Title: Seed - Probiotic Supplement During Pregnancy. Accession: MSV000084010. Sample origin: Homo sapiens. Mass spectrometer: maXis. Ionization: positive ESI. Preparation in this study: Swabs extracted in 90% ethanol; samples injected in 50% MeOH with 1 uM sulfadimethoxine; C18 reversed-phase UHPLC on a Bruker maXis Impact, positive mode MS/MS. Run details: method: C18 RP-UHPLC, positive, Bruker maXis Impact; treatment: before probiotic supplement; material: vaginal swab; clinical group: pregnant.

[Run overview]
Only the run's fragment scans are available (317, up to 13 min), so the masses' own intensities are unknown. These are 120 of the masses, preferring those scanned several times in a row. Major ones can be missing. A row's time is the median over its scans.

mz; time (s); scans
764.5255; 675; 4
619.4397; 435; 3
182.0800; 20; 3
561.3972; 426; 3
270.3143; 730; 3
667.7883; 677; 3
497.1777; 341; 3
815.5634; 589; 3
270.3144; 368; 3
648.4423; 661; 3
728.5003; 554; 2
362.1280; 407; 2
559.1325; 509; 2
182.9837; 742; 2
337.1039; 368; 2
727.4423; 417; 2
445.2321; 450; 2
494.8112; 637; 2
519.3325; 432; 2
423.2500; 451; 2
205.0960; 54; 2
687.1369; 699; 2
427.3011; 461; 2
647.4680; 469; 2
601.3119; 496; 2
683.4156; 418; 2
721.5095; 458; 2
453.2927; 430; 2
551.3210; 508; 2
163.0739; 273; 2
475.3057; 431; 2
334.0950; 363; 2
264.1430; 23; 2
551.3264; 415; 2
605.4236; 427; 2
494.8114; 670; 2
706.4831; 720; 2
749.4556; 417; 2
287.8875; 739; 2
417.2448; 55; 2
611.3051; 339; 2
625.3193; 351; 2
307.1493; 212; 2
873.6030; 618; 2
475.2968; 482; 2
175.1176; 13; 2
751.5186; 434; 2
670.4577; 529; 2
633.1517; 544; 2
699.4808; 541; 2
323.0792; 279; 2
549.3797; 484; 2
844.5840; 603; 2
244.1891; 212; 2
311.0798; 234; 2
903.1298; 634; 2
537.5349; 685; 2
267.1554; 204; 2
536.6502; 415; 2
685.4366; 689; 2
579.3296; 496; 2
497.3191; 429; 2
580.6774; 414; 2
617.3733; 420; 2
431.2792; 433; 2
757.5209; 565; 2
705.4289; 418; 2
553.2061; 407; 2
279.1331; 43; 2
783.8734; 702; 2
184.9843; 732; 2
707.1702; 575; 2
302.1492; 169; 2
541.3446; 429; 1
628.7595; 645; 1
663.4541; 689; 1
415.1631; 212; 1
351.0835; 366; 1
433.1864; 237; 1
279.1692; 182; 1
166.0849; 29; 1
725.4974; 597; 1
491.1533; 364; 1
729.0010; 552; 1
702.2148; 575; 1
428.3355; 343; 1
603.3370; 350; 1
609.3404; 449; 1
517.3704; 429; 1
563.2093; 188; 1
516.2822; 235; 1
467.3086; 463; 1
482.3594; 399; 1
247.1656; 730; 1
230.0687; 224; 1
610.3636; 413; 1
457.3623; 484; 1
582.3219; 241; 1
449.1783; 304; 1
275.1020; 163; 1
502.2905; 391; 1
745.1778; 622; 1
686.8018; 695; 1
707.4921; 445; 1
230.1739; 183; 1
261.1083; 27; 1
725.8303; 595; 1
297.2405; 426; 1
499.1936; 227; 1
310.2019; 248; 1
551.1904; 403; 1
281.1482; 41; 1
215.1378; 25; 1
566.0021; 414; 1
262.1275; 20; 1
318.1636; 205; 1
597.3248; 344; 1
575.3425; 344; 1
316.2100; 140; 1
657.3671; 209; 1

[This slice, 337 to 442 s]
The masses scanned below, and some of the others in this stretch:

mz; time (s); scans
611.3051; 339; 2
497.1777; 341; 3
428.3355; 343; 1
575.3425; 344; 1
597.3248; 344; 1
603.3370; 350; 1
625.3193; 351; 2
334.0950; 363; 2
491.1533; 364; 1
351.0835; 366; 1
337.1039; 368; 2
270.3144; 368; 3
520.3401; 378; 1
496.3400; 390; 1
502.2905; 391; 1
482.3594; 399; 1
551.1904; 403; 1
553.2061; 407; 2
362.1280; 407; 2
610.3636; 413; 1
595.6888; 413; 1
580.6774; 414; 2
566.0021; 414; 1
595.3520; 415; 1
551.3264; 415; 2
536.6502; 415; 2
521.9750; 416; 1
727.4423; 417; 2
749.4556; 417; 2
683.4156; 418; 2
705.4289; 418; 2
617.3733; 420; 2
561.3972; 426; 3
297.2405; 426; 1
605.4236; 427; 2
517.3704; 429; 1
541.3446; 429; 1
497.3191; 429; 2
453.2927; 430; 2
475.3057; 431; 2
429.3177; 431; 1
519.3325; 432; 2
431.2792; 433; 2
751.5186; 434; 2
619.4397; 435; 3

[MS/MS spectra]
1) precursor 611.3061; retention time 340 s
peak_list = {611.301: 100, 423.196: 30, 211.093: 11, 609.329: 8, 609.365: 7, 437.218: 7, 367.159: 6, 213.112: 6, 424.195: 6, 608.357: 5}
Likely formula C29H48O12 ([M+Na]+, ion C29H48NaO12+). Confidence 0.79.
Assigned peaks:
- 213.112 C11H17O4+
- 437.218 C23H33O8+
- 611.301 precursor

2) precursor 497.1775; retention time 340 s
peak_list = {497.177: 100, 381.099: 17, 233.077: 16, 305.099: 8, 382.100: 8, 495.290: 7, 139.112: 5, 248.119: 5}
Best ion formula, uncertain: C25H30NaO9+. This scan alone may not settle the call. Confidence 0.82.
Assigned peaks:
- 139.112 C9H15O+
- 497.177 precursor

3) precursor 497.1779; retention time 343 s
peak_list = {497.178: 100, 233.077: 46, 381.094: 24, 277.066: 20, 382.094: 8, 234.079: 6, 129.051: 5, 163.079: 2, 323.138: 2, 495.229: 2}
Likely formula C25H30O9 ([M+Na]+, ion C25H30NaO9+). Confidence 0.90. Class: Benzene and substituted derivatives.
Assigned peaks:
- 129.051 C4H10NaO3+
- 381.094 C19H18NaO7+
- 497.178 precursor

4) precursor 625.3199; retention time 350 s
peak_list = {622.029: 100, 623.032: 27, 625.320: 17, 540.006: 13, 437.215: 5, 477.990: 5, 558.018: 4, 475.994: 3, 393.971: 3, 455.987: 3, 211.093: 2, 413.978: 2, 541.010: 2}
Best ion formula, uncertain: C30H50NaO12+. Another ion of the same compound would help confirm this. Much of the strong signal is not assigned to this ion.

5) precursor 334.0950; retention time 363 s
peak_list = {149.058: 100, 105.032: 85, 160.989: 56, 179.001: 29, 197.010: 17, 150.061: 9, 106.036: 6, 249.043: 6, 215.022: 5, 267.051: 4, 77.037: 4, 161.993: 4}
No annotation.

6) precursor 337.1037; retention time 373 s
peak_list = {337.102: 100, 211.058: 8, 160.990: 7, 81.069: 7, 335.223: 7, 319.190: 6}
Best ion formula, uncertain: C18H18NaO5+.

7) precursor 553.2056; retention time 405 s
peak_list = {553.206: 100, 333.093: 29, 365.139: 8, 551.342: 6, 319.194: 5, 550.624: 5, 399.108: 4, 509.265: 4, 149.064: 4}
Best ion formula, uncertain: C28H34NaO10+. This scan alone may not settle the call. Confidence 0.73.
Chance of each structure for C28H34O10 [M+Na]+:
- bis[2-(2-benzoyloxyethoxy)ethyl] hexanedioate, O=C(CCCCC(=O)OCCOCCOC(=O)c1ccccc1)OCCOCCOC(=O)c1ccccc1: 34%
- other: 66%
Assigned peaks:
- 399.108 C21H19O8+
- 553.206 precursor

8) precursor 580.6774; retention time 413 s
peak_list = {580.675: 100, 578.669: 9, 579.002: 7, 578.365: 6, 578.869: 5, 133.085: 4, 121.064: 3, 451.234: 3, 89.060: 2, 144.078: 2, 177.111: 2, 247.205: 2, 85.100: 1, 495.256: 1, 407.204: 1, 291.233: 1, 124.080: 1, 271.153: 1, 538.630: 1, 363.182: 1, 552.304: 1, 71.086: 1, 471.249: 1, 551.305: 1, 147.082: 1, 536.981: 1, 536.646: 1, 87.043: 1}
Losses from the precursor: C3H6 to 538.630. Fragments with one fitting formula: 89.060 C4H9O2+, 87.043 C4H7O2+, 85.100 C6H13+, 71.086 C5H11+. Possible markers: 89.060 (polyethylene glycol unit).

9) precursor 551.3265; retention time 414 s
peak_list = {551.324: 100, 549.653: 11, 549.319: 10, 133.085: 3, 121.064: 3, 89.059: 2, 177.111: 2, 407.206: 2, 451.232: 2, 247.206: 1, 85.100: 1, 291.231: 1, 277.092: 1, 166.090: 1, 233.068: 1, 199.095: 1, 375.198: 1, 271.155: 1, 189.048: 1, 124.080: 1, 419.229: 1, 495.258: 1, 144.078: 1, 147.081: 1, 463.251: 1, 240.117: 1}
Fragments with one fitting formula: 89.059 C4H9O2+, 85.100 C6H13+. Possible markers: 89.059 (polyethylene glycol unit).

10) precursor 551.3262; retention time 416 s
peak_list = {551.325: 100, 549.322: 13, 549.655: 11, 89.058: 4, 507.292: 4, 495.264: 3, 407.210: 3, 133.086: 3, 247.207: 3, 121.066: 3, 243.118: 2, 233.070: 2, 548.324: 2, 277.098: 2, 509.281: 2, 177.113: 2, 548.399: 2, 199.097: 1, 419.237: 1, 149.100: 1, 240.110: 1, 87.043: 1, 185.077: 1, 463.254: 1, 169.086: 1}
Losses from the precursor: C3H6 to 509.281, C4H8 to 495.264. Fragments with one fitting formula: 89.058 C4H9O2+, 87.043 C4H7O2+. Possible markers: 89.058 (polyethylene glycol unit).

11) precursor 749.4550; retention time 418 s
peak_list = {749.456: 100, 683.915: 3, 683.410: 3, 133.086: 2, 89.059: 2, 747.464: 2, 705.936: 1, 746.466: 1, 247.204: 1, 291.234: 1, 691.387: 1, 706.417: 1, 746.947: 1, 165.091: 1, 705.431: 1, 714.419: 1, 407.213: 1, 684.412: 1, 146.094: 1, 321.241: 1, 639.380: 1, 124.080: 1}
Losses from the precursor: H2O + NH3 to 714.419. Fragments with one fitting formula: 89.059 C4H9O2+. Possible markers: 89.059 (polyethylene glycol unit).

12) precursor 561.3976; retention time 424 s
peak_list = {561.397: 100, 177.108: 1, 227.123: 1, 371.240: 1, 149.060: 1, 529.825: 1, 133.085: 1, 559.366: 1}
Best ion formula, uncertain: C28H58NaO9+. Confidence 0.66.
Chance of each structure for C28H58O9 [M+Na]+:
- Octaethylene glycol monododecyl ether, CCCCCCCCCCCCOCCOCCOCCOCCOCCOCCOCCOCCO: 50%
- other: 50%
Assigned peaks:
- 133.085 C6H13O3+
- 149.060 C9H9O2+
- 227.123 C10H20NaO4+
- 371.240 C18H36NaO6+
- 561.397 precursor

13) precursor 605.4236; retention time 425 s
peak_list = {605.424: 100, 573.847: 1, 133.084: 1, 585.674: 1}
Best ion formula, uncertain: C32H61O10+. Another ion of the same compound would help confirm this.

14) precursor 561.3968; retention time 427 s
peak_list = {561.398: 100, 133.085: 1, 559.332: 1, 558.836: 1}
Likely Octaethylene glycol monododecyl ether, CCCCCCCCCCCCOCCOCCOCCOCCOCCOCCOCCOCCO or a close isomer (C28H58O9, [M+Na]+).

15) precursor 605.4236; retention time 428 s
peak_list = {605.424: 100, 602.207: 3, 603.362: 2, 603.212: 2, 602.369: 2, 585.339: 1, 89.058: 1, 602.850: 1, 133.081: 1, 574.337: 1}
Best ion formula, uncertain: C32H61O10+. Another ion of the same compound would help confirm this.

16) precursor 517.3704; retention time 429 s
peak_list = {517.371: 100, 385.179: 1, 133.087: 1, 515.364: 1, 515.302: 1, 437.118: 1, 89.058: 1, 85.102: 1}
Best ion formula, uncertain: C26H54NaO8+. This scan alone may not settle the call.

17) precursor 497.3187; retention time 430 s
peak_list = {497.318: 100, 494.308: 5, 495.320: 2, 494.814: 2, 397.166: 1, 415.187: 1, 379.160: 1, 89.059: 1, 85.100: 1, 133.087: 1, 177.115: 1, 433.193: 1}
Fragments with one fitting formula: 89.059 C4H9O2+, 85.100 C6H13+. Possible markers: 89.059 (polyethylene glycol unit).

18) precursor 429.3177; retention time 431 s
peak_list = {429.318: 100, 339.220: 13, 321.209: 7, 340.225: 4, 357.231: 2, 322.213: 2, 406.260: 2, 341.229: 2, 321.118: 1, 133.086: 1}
Best ion formula, uncertain: C22H46NaO6+. This scan alone may not settle the call.

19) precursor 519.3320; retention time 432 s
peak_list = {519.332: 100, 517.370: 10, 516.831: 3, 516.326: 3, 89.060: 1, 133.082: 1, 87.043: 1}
Fragments with one fitting formula: 89.060 C4H9O2+, 87.043 C4H7O2+.

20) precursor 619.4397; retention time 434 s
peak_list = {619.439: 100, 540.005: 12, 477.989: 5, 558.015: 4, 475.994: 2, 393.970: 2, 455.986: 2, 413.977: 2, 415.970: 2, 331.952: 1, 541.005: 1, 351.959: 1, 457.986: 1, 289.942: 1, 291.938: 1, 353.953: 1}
Best ion formula, uncertain: C31H64NaO10+. Another ion of the same compound would help confirm this.

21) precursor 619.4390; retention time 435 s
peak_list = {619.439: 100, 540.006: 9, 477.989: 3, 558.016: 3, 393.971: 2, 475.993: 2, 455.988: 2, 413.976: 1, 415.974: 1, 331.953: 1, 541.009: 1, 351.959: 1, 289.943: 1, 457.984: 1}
Best ion formula, uncertain: C31H64NaO10+. Another ion of the same compound would help confirm this.

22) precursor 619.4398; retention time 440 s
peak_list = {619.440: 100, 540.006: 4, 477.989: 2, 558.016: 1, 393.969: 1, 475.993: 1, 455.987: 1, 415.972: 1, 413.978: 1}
Best ion formula, uncertain: C31H64NaO10+. Another ion of the same compound would help confirm this.

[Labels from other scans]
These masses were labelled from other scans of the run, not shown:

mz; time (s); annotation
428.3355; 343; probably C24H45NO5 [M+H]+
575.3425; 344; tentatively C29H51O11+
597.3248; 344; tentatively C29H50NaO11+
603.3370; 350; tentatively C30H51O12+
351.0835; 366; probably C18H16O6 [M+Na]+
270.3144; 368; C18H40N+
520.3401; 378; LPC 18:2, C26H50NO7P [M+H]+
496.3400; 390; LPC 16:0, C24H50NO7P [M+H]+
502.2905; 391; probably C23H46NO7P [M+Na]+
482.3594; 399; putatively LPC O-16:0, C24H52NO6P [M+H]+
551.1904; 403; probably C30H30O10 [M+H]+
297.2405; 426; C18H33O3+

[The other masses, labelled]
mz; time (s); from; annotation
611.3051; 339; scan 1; probably C29H48O12 [M+Na]+
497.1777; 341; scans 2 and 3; probably C25H30O9 [M+Na]+
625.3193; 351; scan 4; tentatively C30H50NaO12+ (the spectrum may be mixed)
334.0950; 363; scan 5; unknown
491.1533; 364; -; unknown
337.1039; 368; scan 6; tentatively C18H18NaO5+
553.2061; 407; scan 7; tentatively C28H34NaO10+
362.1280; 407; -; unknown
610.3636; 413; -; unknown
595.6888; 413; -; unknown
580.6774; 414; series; likely an ethoxylated polymer, one of a series 44.026 Da apart in neutral mass
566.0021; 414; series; likely an ethoxylated polymer, one of a series 44.026 Da apart in neutral mass
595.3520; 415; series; likely an ethoxylated polymer, one of a series 44.026 Da apart in neutral mass
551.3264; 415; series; likely an ethoxylated polymer, one of a series 44.026 Da apart in neutral mass
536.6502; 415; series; likely an ethoxylated polymer, one of a series 44.026 Da apart in neutral mass
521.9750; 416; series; likely an ethoxylated polymer, one of a series 44.026 Da apart in neutral mass
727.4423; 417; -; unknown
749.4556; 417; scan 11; unknown
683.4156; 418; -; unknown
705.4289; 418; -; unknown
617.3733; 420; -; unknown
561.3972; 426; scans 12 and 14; likely Octaethylene glycol monododecyl ether or an isomer, C28H58O9 [M+Na]+, usually a lab contaminant
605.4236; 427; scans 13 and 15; tentatively C32H61O10+, in a PEG-type series, so probably a contaminant
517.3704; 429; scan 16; tentatively C26H54NaO8+, in a PEG-type series, so probably a contaminant
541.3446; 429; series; likely an ethoxylated polymer, one of a series 44.026 Da apart in neutral mass
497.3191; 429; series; likely an ethoxylated polymer, one of a series 44.026 Da apart in neutral mass
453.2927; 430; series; likely an ethoxylated polymer, one of a series 44.026 Da apart in neutral mass
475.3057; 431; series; likely an ethoxylated polymer, one of a series 44.026 Da apart in neutral mass
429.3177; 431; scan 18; tentatively C22H46NaO6+, in a PEG-type series, so probably a contaminant
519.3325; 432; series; likely an ethoxylated polymer, one of a series 44.026 Da apart in neutral mass
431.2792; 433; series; likely an ethoxylated polymer, one of a series 44.026 Da apart in neutral mass
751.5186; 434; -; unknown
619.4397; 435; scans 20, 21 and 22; tentatively C31H64NaO10+